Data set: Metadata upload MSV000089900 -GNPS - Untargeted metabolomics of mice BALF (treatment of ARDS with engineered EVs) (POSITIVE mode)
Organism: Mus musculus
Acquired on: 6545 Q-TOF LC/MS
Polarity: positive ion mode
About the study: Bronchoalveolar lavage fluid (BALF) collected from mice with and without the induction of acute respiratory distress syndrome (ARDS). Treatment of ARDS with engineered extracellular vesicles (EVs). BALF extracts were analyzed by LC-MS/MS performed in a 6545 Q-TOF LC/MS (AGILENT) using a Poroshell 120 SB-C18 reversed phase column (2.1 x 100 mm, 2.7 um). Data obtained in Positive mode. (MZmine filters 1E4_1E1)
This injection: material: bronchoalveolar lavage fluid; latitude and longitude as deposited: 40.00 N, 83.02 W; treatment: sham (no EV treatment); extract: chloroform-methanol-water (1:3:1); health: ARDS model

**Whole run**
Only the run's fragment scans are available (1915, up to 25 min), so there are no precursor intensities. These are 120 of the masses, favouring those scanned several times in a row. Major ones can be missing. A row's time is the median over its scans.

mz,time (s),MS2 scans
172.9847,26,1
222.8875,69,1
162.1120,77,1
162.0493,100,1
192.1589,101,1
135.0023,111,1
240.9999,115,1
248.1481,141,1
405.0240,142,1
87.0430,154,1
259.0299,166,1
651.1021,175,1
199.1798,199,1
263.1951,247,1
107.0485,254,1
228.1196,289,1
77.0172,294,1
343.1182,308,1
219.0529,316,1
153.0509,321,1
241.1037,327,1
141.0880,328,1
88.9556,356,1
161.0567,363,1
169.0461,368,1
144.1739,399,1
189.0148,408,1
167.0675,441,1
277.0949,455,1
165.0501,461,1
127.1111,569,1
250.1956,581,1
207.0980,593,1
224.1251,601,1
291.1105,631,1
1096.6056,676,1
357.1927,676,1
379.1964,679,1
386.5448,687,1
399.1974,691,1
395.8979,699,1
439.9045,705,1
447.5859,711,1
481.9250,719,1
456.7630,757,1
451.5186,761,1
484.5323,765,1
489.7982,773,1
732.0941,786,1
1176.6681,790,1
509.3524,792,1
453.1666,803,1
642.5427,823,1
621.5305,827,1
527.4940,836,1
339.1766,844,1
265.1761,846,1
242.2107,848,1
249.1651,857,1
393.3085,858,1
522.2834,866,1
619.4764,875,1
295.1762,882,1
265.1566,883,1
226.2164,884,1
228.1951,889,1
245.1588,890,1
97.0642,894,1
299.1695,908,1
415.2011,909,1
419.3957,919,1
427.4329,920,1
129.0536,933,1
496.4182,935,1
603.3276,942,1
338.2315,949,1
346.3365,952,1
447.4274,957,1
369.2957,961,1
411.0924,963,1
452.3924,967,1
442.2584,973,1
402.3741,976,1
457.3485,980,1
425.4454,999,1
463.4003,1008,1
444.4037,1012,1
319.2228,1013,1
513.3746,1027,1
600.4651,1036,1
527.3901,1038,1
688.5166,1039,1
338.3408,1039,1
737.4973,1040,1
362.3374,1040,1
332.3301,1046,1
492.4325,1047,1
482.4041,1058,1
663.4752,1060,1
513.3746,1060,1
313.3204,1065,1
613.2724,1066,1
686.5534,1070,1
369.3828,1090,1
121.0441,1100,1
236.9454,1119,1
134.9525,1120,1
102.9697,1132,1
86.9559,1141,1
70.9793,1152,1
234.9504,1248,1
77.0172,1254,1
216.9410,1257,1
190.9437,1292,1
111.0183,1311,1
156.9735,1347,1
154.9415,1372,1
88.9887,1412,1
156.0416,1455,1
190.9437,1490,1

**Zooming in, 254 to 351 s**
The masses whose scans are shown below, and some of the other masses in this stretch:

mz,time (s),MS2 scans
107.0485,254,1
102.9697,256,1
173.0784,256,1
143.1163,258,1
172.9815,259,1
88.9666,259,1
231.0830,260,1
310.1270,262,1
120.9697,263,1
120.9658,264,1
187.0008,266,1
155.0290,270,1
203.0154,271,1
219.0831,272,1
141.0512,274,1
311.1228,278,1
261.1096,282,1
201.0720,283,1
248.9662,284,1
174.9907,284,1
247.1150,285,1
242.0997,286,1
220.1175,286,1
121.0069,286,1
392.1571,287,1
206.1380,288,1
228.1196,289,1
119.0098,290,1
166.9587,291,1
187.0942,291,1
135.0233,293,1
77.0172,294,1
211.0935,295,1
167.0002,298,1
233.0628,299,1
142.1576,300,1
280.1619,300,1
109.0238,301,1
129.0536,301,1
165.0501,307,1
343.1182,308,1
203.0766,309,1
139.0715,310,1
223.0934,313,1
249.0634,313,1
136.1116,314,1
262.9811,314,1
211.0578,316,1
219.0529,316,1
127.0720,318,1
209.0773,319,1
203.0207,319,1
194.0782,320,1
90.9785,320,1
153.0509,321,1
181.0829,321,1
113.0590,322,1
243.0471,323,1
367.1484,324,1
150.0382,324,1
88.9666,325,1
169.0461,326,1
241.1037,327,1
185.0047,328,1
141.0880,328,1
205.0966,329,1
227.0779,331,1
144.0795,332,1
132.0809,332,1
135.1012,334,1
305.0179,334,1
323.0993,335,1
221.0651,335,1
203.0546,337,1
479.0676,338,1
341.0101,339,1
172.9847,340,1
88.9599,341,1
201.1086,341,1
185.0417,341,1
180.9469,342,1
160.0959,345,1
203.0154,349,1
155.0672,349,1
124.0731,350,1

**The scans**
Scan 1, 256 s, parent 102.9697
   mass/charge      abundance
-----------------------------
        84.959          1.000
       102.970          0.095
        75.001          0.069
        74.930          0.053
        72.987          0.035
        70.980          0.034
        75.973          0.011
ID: Reads as inorganic or metal-containing ion.

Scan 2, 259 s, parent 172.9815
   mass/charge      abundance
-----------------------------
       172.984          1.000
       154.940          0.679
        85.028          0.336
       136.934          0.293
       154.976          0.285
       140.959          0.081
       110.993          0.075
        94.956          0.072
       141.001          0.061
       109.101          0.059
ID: Reads as inorganic or metal-containing ion.

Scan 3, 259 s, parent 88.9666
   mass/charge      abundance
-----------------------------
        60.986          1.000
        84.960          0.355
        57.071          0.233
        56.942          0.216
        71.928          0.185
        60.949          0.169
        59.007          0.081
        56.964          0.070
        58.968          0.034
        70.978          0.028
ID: Reads as inorganic or metal-containing ion.

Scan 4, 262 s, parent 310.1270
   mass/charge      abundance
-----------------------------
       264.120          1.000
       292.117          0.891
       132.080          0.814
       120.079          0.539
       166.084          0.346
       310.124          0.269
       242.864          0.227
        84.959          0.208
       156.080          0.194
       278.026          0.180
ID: Ion formula probably C15H20NO6+.

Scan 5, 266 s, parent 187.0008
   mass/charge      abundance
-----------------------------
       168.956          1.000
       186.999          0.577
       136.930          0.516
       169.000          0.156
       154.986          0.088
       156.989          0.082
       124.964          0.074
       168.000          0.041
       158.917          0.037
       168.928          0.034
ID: Reads as inorganic or metal-containing ion.

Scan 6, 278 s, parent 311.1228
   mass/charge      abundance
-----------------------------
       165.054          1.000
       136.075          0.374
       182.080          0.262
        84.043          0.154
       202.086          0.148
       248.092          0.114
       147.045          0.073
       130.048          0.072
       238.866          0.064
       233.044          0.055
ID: [M+H]+ of C14H18N2O6; a weak lead is Glutamyltyrosine, NC(CCC(=O)NC(Cc1ccc(O)cc1)C(=O)O)C(=O)O or something close to it. A better scan would help confirm this.
Peak assignments:
233.044 C12H9O5+
202.086 C12H12NO2+ (loss of C2H7NO4)
182.080 C9H12NO3+ (loss of C5H7NO3)
165.054 C9H9O3+ (loss of C5H10N2O3)
136.075 C8H10NO+ (loss of C6H9NO5)
Structure candidates for C14H18N2O6 [M+H]+, most likely first:
Glutamyltyrosine, NC(CCC(=O)NC(Cc1ccc(O)cc1)C(=O)O)C(=O)O 0.46
alpha-Glutamyl-Tyrosine, NC(CCC(=O)O)C(=O)NC(Cc1ccc(O)cc1)C(=O)O 0.05
something else 0.49

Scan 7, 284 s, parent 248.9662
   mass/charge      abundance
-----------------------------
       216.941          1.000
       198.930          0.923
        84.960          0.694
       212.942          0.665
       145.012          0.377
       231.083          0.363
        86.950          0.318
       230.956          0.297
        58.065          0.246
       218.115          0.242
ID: Reads as inorganic or metal-containing ion.

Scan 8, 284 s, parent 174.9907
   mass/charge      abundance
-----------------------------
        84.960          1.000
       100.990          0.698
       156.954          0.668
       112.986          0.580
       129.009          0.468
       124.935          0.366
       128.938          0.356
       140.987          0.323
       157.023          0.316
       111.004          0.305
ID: Reads as inorganic or metal-containing ion.

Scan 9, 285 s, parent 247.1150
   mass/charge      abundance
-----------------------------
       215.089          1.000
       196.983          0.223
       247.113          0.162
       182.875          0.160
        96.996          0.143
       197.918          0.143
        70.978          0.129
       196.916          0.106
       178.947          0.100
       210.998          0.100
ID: Precursor loses CH4O to 215.089. No formula scored well. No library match.

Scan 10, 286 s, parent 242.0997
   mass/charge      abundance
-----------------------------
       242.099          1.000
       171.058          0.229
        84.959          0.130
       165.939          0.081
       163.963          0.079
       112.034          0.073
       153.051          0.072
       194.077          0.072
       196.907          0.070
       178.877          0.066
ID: Ion formula probably C9H17NNaO5+.

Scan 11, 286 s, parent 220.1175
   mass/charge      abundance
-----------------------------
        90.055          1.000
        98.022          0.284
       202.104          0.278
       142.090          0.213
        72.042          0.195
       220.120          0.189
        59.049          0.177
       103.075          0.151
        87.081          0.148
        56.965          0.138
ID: [M+H]+ of C9H17NO5; best candidate, uncertain: pantothenic acid, CC(C)(CO)C(O)C(=O)NCCC(=O)O. A better scan would help confirm this.
Peak assignments:
103.075 C5H11O2+ (loss of C4H7NO3)
90.055 C3H8NO2+ (loss of C6H10O3)
87.081 C5H11O+ (loss of C4H7NO4)
59.049 C3H7O+ (loss of C6H11NO4)
Structure candidates for C9H17NO5 [M+H]+, most likely first:
pantothenic acid, CC(C)(CO)C(O)C(=O)NCCC(=O)O 0.54
3-[(2,4-dihydroxy-4-methylpentanoyl)amino]propanoic acid, CC(C)(O)CC(O)C(=O)NCCC(=O)O 0.06
Hyacinthacine c4, CC1C(O)C(O)C2C(O)C(O)C(CO)N12 0.03
something else 0.37

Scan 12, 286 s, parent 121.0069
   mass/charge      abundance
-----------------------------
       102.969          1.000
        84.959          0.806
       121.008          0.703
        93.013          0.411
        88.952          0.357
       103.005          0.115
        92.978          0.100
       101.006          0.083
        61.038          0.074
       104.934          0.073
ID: Reads as inorganic or metal-containing ion.

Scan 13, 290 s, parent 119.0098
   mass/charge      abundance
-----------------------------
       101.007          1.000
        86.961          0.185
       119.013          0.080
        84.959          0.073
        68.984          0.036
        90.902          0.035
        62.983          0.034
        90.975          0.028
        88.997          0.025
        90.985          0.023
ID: Reads as inorganic or metal-containing ion. A better scan would help confirm this.

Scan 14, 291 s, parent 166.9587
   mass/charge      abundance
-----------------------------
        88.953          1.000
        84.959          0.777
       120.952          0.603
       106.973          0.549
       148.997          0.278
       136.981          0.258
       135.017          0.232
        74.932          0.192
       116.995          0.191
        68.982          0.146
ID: Reads as inorganic or metal-containing ion.

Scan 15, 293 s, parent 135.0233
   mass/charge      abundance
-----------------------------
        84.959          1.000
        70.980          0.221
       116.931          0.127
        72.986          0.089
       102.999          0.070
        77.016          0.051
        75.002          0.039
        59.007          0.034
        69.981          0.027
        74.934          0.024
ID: Reads as inorganic or metal-containing ion.

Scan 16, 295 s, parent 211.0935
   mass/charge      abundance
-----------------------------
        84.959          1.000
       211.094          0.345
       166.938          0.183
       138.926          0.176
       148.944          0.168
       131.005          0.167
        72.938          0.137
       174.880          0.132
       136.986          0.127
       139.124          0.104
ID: Ion formula probably C9H16NaO4+. This ion alone may not settle the call. Some main peaks are unassigned, so the spectrum may be mixed.

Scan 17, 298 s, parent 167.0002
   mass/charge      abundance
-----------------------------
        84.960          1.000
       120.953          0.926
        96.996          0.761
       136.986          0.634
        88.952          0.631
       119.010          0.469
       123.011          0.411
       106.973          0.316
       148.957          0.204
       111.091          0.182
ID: Reads as inorganic or metal-containing ion.

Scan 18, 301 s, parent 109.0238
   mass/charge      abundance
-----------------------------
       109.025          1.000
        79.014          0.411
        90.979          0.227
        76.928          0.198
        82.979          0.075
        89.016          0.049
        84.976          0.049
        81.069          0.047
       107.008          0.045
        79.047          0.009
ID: Precursor loses CH2O to 79.014. No formula scored well. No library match.

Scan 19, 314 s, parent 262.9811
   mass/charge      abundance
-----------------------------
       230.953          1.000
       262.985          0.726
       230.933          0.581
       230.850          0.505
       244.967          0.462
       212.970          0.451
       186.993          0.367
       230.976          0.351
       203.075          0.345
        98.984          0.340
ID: Reads as inorganic or metal-containing ion.

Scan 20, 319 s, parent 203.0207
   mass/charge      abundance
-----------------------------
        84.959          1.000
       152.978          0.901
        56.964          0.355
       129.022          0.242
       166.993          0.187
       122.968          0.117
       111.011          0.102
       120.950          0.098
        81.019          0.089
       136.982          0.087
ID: Reads as inorganic or metal-containing ion.

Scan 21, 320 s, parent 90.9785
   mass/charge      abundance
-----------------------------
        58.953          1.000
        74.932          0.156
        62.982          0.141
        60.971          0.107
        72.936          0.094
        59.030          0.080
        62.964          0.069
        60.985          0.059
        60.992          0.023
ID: Reads as salt cluster ion.

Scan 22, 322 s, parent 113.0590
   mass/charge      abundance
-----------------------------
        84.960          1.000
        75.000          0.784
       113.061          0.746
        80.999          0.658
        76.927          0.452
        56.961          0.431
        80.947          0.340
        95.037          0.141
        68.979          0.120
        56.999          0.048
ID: Composition C6H9O2+; not identified further. A better scan would help confirm this. Some main peaks are unassigned, so the spectrum may be mixed.

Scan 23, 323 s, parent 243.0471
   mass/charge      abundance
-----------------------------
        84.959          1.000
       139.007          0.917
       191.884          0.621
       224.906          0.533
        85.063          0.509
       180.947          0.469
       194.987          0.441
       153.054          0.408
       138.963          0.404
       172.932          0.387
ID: Reads as inorganic or metal-containing ion.

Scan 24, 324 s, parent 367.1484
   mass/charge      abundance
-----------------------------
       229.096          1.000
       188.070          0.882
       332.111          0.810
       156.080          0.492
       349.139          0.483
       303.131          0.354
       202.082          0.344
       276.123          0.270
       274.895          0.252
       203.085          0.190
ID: [M+H]+ of C17H22N2O7; best candidate, uncertain: 1-beta-D-Glucopyranosyl-L-tryptophan, NC(Cc1cn(C2OC(CO)C(O)C(O)C2O)c2ccccc12)C(=O)O.
Peak assignments:
349.139 C17H21N2O6+ (loss of H2O)
332.111 C17H18NO6+ (loss of H2O + NH3)
303.131 C13H21NO7+•
276.123 C15H18NO4+ (loss of C2H5NO3)
229.096 C13H13N2O2+ (loss of C4H10O5)
203.085 C16H11+
188.070 C11H10NO2+ (loss of C6H13NO5)
156.080 C11H10N+
Structure candidates for C17H22N2O7 [M+H]+, most likely first:
1-beta-D-Glucopyranosyl-L-tryptophan, NC(Cc1cn(C2OC(CO)C(O)C(O)C2O)c2ccccc12)C(=O)O 0.52
Tryptophan 2-C-mannoside, NC(Cc1c(C2OC(CO)C(O)C(O)C2O)[nH]c2ccccc12)C(=O)O 0.14
O=C(O)C1Cc2c([nH]c3ccccc23)C(C(O)C(O)C(O)C(O)CO)N1 0.06
NC(Cc1c[nH]c2ccccc12)C(=O)OCC1OC(O)C(O)C(O)C1O 0.04
NC(Cc1c[nH]c2ccccc12)C(=O)OC1C(O)OC(CO)C(O)C1O 0.04
something else 0.20

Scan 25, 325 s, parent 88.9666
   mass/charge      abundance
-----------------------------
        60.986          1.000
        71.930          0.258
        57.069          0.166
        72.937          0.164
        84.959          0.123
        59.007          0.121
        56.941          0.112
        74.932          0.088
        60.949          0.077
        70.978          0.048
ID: Reads as inorganic or metal-containing ion.

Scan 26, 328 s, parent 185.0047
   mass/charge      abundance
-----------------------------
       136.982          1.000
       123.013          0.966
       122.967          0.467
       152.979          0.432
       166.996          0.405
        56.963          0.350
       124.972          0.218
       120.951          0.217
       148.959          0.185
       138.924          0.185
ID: Reads as inorganic or metal-containing ion. A better scan would help confirm this.

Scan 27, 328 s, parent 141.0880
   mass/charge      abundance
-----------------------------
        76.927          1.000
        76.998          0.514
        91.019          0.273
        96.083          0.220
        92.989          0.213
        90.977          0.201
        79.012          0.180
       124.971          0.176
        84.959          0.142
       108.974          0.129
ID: No formula scored well. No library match.

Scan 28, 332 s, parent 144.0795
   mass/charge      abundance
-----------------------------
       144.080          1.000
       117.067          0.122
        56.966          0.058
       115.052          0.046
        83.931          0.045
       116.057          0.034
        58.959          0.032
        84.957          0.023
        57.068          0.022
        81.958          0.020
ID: Composition C10H10N+; not identified further. A better scan would help confirm this.

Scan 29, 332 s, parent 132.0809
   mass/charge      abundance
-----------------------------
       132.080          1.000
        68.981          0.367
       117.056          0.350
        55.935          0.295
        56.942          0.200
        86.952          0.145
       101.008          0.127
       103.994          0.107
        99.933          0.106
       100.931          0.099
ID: Composition C9H10N+; not identified further.

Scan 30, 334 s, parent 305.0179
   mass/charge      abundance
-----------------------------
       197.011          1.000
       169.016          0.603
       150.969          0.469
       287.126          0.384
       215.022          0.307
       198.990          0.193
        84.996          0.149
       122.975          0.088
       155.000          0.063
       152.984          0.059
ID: Candidate ion formulas, none certain: C8H9N4O7S+, score 0.14. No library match.

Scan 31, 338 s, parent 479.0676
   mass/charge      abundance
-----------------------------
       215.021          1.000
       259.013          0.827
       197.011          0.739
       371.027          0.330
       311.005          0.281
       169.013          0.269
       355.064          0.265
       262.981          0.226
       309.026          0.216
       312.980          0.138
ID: Candidate ion formulas, none certain: C19H19N4O7S2+, score 0.19. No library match.

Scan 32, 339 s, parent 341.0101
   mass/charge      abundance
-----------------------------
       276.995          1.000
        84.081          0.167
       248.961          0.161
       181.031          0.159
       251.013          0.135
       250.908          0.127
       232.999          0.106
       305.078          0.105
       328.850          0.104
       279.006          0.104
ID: Precursor loses CH2O2 + H2O to 276.995. Candidate ion formulas, none certain: C9H13N2O8S2+, score 0.25. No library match.

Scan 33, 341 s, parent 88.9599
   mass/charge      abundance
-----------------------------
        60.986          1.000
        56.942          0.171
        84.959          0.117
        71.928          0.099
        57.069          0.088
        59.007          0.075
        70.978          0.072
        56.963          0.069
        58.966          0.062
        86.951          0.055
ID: Reads as inorganic or metal-containing ion.

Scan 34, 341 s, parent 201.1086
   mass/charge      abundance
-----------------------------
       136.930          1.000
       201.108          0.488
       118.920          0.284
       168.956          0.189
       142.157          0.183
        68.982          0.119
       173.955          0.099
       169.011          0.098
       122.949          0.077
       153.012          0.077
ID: Reads as inorganic or metal-containing ion. A better scan would help confirm this.

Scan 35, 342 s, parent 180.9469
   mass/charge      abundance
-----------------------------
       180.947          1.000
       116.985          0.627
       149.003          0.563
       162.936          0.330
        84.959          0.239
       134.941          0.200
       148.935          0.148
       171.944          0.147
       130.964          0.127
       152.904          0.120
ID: Reads as inorganic or metal-containing ion.

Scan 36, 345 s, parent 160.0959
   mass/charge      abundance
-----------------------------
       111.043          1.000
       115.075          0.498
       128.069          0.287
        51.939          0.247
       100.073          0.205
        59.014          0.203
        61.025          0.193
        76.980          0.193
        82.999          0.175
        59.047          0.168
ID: Ion formula probably C7H14NO3+. Some main peaks are unassigned, so the spectrum may be mixed.

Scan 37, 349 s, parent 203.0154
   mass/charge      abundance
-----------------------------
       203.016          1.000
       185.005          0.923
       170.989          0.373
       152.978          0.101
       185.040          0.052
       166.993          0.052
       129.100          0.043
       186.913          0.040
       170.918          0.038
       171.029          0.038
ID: Reads as inorganic or metal-containing ion. A better scan would help confirm this.

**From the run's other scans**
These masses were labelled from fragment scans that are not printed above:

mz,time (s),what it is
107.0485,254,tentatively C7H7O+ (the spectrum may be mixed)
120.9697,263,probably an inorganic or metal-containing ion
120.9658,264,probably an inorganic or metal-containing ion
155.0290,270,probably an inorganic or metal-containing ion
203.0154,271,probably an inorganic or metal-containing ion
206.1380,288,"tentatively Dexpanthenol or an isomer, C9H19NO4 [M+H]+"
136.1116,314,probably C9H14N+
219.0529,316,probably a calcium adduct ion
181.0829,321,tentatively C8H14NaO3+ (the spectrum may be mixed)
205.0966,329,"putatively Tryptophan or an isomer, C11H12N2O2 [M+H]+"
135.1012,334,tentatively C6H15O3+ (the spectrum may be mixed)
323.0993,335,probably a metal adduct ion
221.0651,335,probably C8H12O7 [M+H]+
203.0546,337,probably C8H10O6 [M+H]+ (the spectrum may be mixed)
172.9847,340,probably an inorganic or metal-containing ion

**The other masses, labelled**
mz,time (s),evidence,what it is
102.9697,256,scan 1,probably an inorganic or metal-containing ion
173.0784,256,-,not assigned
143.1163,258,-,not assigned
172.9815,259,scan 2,probably an inorganic or metal-containing ion
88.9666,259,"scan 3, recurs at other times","probably an inorganic or metal-containing ion (perhaps background, or a peak's tail)"
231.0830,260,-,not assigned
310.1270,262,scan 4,tentatively C15H20NO6+
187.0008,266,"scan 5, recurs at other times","probably an inorganic or metal-containing ion (perhaps background, or a peak's tail)"
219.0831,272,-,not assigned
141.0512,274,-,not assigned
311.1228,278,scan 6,"tentatively Glutamyltyrosine or an isomer, C14H18N2O6 [M+H]+"
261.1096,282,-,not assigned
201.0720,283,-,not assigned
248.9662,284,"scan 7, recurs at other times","probably an inorganic or metal-containing ion (perhaps background, or a peak's tail)"
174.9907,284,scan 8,probably an inorganic or metal-containing ion
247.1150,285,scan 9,not assigned
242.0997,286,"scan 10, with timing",probably [M+Na]+ of the molecule that gives 220.1175 (tentatively pantothenic acid)
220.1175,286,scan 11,"tentatively pantothenic acid, C9H17NO5 [M+H]+"
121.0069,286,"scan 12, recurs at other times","probably an inorganic or metal-containing ion (perhaps background, or a peak's tail)"
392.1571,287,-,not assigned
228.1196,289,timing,probably [M+Na]+ of the molecule that gives 206.1380 (tentatively Dexpanthenol or an isomer)
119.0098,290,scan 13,probably an inorganic or metal-containing ion
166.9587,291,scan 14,probably an inorganic or metal-containing ion
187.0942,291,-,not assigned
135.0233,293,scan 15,probably an inorganic or metal-containing ion
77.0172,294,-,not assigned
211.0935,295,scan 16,tentatively C9H16NaO4+ (the spectrum may be mixed)
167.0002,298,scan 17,probably an inorganic or metal-containing ion
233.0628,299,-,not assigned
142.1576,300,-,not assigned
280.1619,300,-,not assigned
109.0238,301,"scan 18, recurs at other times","not assigned (perhaps background, or a peak's tail)"
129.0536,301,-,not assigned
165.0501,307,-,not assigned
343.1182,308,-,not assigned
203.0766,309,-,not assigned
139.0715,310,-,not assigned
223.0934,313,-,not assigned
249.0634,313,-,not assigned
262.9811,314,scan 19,probably an inorganic or metal-containing ion
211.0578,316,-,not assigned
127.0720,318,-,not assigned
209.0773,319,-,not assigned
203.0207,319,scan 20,probably an inorganic or metal-containing ion
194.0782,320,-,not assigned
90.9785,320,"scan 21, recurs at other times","probably a salt cluster ion (perhaps background, or a peak's tail)"
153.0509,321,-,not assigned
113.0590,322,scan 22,probably C6H9O2+ (the spectrum may be mixed)
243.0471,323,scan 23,probably an inorganic or metal-containing ion
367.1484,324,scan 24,"tentatively 1-beta-D-Glucopyranosyl-L-tryptophan, C17H22N2O7 [M+H]+"
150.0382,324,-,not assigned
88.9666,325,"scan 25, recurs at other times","probably an inorganic or metal-containing ion (perhaps background, or a peak's tail)"
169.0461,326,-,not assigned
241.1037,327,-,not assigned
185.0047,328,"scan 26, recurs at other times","probably an inorganic or metal-containing ion (perhaps background, or a peak's tail)"
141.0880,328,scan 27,not assigned
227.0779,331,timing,probably [M+Na]+ of the molecule that gives 205.0966 (putatively Tryptophan or an isomer)
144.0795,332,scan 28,probably C10H10N+
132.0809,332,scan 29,probably C9H10N+
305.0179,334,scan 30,not assigned
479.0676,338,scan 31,not assigned
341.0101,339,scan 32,not assigned
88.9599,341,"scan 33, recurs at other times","probably an inorganic or metal-containing ion (perhaps background, or a peak's tail)"
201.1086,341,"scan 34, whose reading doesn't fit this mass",not assigned
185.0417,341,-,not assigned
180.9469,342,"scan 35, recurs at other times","probably an inorganic or metal-containing ion (perhaps background, or a peak's tail)"
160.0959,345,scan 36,tentatively C7H14NO3+ (the spectrum may be mixed)
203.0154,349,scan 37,probably an inorganic or metal-containing ion
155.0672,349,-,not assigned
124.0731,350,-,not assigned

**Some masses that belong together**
- At 286 s, 2 masses probably come from one molecule, tentatively pantothenic acid (C9H17NO5): 220.1175 [M+H]+ and 242.0997 [M+Na]+.
- At 288 s, 2 masses probably come from one molecule, tentatively Dexpanthenol or an isomer (C9H19NO4): 206.1380 [M+H]+ and 228.1196 [M+Na]+.
- At 329 s, 2 masses probably come from one molecule, putatively Tryptophan or an isomer (C11H12N2O2): 205.0966 [M+H]+ and 227.0779 [M+Na]+.